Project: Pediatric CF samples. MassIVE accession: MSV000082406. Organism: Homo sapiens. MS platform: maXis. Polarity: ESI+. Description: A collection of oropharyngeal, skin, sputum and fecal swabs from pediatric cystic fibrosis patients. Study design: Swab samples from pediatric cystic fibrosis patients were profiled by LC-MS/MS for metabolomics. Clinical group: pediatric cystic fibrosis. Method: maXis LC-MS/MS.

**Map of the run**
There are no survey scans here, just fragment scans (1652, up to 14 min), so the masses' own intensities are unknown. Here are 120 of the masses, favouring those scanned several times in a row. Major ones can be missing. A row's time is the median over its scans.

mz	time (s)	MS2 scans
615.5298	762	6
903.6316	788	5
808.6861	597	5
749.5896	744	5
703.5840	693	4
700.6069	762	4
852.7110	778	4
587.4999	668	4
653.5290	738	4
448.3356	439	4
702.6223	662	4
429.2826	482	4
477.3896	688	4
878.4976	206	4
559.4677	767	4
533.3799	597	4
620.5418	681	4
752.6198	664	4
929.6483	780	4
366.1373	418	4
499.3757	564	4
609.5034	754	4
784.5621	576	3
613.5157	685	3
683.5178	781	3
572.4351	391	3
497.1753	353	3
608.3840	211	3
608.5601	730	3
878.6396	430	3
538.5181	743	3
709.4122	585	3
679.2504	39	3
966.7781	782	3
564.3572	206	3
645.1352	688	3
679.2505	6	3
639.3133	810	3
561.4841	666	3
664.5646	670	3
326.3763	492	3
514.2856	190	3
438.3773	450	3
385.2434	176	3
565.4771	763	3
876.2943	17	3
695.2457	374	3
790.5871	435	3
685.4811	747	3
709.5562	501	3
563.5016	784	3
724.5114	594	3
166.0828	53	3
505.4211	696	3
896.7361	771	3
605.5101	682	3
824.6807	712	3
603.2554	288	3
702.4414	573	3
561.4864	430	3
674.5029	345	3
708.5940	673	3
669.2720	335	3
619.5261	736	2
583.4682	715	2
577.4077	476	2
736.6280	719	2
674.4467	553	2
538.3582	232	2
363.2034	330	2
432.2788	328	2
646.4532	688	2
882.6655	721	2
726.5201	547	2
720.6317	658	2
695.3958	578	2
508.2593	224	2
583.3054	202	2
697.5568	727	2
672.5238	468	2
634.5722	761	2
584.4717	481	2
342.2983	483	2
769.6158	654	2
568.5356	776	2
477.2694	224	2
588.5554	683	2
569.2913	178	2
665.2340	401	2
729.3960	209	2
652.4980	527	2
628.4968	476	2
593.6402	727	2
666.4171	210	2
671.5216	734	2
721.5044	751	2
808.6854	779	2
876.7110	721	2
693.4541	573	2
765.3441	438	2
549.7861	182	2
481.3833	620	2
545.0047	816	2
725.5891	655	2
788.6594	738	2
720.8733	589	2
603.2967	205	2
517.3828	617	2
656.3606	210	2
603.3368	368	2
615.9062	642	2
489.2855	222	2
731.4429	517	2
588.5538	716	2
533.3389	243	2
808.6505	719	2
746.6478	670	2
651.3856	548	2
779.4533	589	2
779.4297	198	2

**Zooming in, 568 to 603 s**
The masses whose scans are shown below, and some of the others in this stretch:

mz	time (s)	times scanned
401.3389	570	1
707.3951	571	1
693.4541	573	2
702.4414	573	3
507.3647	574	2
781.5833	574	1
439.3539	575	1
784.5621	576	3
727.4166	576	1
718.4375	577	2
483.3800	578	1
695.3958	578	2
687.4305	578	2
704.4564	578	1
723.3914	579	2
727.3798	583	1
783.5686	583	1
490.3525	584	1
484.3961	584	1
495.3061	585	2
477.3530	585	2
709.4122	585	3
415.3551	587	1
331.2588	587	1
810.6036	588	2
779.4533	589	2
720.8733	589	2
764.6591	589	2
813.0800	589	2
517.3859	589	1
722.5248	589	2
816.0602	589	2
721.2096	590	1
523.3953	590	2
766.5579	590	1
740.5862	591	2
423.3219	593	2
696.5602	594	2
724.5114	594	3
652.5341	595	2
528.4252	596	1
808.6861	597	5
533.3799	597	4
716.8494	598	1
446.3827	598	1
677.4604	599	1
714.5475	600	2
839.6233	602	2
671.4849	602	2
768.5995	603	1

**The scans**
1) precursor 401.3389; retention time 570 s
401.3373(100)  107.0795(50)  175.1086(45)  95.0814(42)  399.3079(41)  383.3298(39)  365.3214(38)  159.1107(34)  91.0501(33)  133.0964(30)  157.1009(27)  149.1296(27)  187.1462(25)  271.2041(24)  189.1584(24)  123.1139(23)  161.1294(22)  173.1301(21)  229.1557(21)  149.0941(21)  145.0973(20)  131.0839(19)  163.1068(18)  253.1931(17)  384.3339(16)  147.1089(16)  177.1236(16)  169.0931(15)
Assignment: Precursor loses H2O to 383.3298. Low-mass fragments fit 163.1068 C6H15N2O3+, 157.1009 C12H13+, 133.0964 C5H13N2O2+.

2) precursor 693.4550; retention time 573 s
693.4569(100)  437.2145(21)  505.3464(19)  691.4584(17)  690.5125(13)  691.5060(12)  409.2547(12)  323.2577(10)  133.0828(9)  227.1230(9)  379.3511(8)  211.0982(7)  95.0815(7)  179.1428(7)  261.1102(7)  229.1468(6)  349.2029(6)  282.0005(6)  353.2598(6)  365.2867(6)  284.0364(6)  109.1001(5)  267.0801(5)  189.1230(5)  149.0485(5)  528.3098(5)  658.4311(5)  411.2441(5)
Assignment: Ion formula C37H66NaO10+; adduct and structure open. This scan alone may not settle the call.

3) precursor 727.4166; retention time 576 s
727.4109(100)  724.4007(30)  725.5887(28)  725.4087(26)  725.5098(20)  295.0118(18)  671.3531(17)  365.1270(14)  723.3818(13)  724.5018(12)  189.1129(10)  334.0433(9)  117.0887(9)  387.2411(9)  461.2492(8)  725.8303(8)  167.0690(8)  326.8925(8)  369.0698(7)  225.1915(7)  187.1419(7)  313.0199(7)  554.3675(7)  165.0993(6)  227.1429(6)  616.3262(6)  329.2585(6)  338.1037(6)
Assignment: Precursor loses C4H8 to 671.3531.

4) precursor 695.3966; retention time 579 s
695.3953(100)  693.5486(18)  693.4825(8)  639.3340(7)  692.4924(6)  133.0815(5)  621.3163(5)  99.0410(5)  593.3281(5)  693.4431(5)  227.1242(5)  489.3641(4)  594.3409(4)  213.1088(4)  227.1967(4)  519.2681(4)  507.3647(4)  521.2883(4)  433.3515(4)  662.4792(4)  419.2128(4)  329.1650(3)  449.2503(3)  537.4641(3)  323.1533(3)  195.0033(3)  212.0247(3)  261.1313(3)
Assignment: Precursor loses C4H8 to 639.3340.

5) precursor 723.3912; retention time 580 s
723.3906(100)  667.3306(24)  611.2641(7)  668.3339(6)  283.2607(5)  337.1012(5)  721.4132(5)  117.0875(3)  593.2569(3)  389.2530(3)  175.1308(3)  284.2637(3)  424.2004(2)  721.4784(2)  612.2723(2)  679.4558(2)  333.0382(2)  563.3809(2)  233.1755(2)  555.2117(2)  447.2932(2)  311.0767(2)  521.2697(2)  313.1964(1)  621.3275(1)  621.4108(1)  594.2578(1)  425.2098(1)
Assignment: Precursor loses C4H8 to 667.3306.

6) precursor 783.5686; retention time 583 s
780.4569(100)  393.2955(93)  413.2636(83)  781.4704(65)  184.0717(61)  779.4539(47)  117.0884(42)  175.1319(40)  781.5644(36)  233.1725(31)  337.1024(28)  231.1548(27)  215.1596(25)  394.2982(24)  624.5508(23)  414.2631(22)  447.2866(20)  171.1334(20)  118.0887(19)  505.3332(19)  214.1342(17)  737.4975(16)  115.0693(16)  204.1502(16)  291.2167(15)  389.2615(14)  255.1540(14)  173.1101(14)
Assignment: Best ion formula, uncertain: C44H81NO8P+. What was isolated is the M+1 isotope of that ion.

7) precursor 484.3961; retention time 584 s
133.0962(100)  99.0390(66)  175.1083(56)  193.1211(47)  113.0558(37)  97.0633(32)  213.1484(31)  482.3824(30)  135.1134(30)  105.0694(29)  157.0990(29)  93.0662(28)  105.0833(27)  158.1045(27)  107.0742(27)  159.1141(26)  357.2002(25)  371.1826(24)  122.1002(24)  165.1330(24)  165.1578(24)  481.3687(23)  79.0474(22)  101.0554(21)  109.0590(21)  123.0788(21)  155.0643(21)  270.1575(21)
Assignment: Best ion formula, uncertain: C28H54NO5+. This scan alone may not settle the call.

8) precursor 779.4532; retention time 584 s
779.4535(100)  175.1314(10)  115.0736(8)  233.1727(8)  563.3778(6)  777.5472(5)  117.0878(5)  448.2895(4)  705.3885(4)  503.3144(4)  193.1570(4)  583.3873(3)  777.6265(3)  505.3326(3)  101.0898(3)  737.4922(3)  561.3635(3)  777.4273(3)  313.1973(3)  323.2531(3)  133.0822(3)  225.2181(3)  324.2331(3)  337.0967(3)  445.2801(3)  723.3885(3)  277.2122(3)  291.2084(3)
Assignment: Precursor loses C4H8 to 723.3885.

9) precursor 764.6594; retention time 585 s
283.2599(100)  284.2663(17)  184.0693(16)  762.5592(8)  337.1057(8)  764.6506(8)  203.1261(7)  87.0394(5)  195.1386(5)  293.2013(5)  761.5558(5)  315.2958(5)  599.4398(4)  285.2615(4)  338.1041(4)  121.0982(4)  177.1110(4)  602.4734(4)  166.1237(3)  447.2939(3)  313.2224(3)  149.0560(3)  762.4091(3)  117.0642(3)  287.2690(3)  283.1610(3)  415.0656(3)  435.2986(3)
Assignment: Best ion formula, uncertain: C43H90NO9+. This scan alone may not settle the call. Some main peaks are unassigned, so the spectrum may be mixed.

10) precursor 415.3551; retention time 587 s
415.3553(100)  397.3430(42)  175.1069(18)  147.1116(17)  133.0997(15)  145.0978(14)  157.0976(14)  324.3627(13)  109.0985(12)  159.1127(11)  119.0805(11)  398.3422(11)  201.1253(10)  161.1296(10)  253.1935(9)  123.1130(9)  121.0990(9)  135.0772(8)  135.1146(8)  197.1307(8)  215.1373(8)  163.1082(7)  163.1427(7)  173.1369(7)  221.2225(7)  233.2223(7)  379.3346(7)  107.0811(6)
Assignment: Ion formula C28H47O2+; adduct and structure open.

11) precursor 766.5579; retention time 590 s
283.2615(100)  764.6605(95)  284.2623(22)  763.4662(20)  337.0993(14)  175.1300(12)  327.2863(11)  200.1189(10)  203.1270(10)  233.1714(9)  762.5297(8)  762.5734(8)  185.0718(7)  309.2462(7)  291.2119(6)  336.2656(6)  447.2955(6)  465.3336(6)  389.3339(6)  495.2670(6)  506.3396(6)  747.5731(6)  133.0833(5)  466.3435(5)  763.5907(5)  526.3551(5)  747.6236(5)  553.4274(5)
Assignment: Best ion formula, uncertain: C40H81NO10P+.

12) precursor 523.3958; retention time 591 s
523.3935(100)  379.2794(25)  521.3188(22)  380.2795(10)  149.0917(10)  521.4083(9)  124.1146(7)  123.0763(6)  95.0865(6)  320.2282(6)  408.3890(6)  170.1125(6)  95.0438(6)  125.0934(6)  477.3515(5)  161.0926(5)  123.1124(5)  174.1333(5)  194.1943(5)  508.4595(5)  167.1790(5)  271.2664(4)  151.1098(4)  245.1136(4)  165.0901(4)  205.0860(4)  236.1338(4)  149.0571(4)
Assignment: Low-mass fragments fit 167.1790 C12H23+, 149.0917 C5H13N2O3+.

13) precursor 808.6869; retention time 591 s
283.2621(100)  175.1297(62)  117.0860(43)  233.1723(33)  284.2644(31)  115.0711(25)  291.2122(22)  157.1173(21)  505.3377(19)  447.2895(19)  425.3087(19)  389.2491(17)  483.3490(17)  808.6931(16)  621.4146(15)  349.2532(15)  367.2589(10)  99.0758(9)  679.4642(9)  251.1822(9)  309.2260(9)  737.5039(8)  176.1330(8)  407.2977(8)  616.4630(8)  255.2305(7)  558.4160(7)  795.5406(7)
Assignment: Best ion formula, uncertain: C45H94NO10+. This scan alone may not settle the call. Some main peaks are unassigned, so the spectrum may be mixed.

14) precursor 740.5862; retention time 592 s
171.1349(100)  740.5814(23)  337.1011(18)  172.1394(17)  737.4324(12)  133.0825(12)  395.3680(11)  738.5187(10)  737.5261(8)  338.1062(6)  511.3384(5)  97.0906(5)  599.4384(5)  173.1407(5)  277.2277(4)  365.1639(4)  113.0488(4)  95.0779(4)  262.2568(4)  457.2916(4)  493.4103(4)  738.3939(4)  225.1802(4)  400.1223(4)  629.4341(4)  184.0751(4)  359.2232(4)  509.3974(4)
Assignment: Best ion formula, uncertain: C39H82NO11+. Some main peaks are unassigned, so the spectrum may be mixed.

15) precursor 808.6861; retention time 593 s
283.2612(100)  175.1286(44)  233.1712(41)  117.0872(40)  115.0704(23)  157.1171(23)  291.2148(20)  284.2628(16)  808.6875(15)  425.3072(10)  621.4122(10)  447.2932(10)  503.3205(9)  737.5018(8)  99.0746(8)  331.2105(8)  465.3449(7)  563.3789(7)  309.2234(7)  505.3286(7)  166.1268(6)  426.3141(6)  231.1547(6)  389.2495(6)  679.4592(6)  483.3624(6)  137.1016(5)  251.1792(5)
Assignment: Best ion formula, uncertain: C45H94NO10+. This scan alone may not settle the call. Some main peaks are unassigned, so the spectrum may be mixed.

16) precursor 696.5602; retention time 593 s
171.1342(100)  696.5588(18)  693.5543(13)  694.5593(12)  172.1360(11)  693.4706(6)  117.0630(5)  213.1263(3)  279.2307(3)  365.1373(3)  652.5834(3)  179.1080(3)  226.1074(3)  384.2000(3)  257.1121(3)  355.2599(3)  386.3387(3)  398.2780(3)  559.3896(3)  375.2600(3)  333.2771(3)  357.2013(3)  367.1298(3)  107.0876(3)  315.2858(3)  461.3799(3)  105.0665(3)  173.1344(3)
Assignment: Best ion formula, uncertain: C37H78NO10+. This scan alone may not settle the call. Some main peaks are unassigned, so the spectrum may be mixed.

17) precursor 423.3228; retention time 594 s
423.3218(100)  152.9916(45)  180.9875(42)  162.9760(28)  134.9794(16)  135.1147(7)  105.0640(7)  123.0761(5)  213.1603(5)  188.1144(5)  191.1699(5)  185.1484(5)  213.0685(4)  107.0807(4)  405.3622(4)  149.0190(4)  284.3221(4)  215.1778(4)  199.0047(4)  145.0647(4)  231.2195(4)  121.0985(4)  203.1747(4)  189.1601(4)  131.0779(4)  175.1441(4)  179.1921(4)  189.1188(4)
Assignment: Low-mass fragments fit 107.0807 C3H11N2O2+.

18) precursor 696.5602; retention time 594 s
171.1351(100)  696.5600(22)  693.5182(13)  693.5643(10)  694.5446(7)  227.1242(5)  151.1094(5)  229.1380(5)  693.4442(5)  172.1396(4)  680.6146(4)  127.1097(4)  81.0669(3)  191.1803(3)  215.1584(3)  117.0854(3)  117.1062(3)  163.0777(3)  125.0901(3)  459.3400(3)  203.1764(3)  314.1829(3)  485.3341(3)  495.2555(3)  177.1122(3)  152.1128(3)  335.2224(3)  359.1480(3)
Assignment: Best ion formula, uncertain: C37H78NO10+. This scan alone may not settle the call. Some main peaks are unassigned, so the spectrum may be mixed.

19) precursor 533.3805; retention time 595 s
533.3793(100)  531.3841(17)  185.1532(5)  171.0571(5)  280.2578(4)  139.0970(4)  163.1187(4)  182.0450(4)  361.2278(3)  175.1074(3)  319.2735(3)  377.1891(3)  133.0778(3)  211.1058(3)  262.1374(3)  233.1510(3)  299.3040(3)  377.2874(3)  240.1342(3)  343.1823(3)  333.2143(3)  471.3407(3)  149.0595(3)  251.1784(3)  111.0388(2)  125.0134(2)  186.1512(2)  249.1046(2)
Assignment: Best ion formula, uncertain: C30H54NaO6+. Another ion of the same compound would help confirm this.

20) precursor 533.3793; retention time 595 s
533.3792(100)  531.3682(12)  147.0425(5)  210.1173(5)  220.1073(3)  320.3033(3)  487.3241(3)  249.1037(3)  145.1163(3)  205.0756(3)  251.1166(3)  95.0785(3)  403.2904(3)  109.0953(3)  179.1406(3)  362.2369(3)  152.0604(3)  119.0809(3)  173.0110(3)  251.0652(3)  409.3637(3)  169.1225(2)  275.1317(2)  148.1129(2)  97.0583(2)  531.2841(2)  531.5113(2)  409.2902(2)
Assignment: Best ion formula, uncertain: C30H54NaO6+. Another ion of the same compound would help confirm this.

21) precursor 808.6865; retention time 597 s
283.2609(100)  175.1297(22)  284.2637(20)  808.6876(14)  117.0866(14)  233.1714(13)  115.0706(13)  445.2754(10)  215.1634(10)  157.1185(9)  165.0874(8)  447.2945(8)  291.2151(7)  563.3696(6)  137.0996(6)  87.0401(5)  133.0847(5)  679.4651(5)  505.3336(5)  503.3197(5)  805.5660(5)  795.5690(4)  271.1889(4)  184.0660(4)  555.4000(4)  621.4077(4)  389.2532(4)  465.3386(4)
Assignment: [M+NH4]+ of C45H90O10; a weak lead is CCCCCCCCCCCCCCCC(=O)OCCOCCOCCOCCOCCOCCOCCOCCOCCCCCCCCCCCCC or something close to it. This scan alone may not settle the call. (p = 0.58).
Peak formulas, by exact mass:
215.1634: C12H23O3+
271.1889: C15H27O4+
283.2609: C18H35O2+
291.2151: C15H31O5+
808.6876: precursor

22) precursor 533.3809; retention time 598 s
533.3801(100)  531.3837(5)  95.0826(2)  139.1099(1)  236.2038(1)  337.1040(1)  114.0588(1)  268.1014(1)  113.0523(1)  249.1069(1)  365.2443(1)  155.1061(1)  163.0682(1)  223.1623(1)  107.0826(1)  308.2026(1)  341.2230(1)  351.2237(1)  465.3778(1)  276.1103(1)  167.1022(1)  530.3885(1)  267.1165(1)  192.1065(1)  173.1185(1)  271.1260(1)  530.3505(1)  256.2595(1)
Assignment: Best ion formula, uncertain: C30H54NaO6+. Another ion of the same compound would help confirm this.

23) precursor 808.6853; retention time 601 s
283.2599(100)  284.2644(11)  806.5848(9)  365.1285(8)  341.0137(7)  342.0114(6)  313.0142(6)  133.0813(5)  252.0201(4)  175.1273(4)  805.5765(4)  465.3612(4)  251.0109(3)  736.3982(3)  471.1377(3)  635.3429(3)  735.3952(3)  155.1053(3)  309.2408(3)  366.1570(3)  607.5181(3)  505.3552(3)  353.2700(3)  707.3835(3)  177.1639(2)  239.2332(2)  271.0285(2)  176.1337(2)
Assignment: Best ion formula, uncertain: C45H94NO10+. This scan alone may not settle the call. Some main peaks are unassigned, so the spectrum may be mixed.

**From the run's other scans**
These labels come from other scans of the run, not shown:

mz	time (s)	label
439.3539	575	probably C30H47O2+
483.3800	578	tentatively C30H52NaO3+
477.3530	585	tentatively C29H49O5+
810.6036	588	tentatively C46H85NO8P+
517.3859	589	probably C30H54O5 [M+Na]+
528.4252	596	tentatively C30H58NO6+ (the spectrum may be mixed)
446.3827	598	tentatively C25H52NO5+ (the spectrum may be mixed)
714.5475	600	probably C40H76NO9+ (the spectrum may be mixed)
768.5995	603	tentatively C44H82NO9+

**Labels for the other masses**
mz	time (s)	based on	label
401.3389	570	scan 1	unknown
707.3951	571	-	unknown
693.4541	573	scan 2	probably C37H66NaO10+
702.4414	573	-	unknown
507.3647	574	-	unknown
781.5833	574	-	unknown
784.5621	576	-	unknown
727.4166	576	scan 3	unknown
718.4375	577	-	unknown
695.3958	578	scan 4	unknown
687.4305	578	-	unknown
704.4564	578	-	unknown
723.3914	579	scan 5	unknown
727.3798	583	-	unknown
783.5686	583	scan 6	perhaps an isotope peak of C44H81NO8P+
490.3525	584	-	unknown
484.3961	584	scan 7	tentatively C28H54NO5+
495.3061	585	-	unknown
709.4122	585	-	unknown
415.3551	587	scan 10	probably C28H47O2+
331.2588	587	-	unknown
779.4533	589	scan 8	unknown
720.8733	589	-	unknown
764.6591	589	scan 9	tentatively C43H90NO9+ (the spectrum may be mixed)
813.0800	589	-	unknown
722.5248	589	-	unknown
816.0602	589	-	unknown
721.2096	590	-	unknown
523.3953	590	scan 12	unknown
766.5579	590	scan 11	tentatively C40H81NO10P+
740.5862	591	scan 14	tentatively C39H82NO11+ (the spectrum may be mixed), in a PEG-type series, so probably a contaminant
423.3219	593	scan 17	unknown
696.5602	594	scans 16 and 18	tentatively C37H78NO10+ (the spectrum may be mixed), in a PEG-type series, so probably a contaminant
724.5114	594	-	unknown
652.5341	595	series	probably a PEG-type polymer or detergent, in a series 44.026 Da apart in neutral mass
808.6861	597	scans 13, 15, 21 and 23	tentatively CCCCCCCCCCCCCCCC(=O)OCCOCCOCCOCCOCCOCCOCCOCCOCCCCCCCCCCCCC or an isomer, C45H90O10 [M+NH4]+, usually a lab contaminant
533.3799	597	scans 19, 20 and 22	tentatively C30H54NaO6+
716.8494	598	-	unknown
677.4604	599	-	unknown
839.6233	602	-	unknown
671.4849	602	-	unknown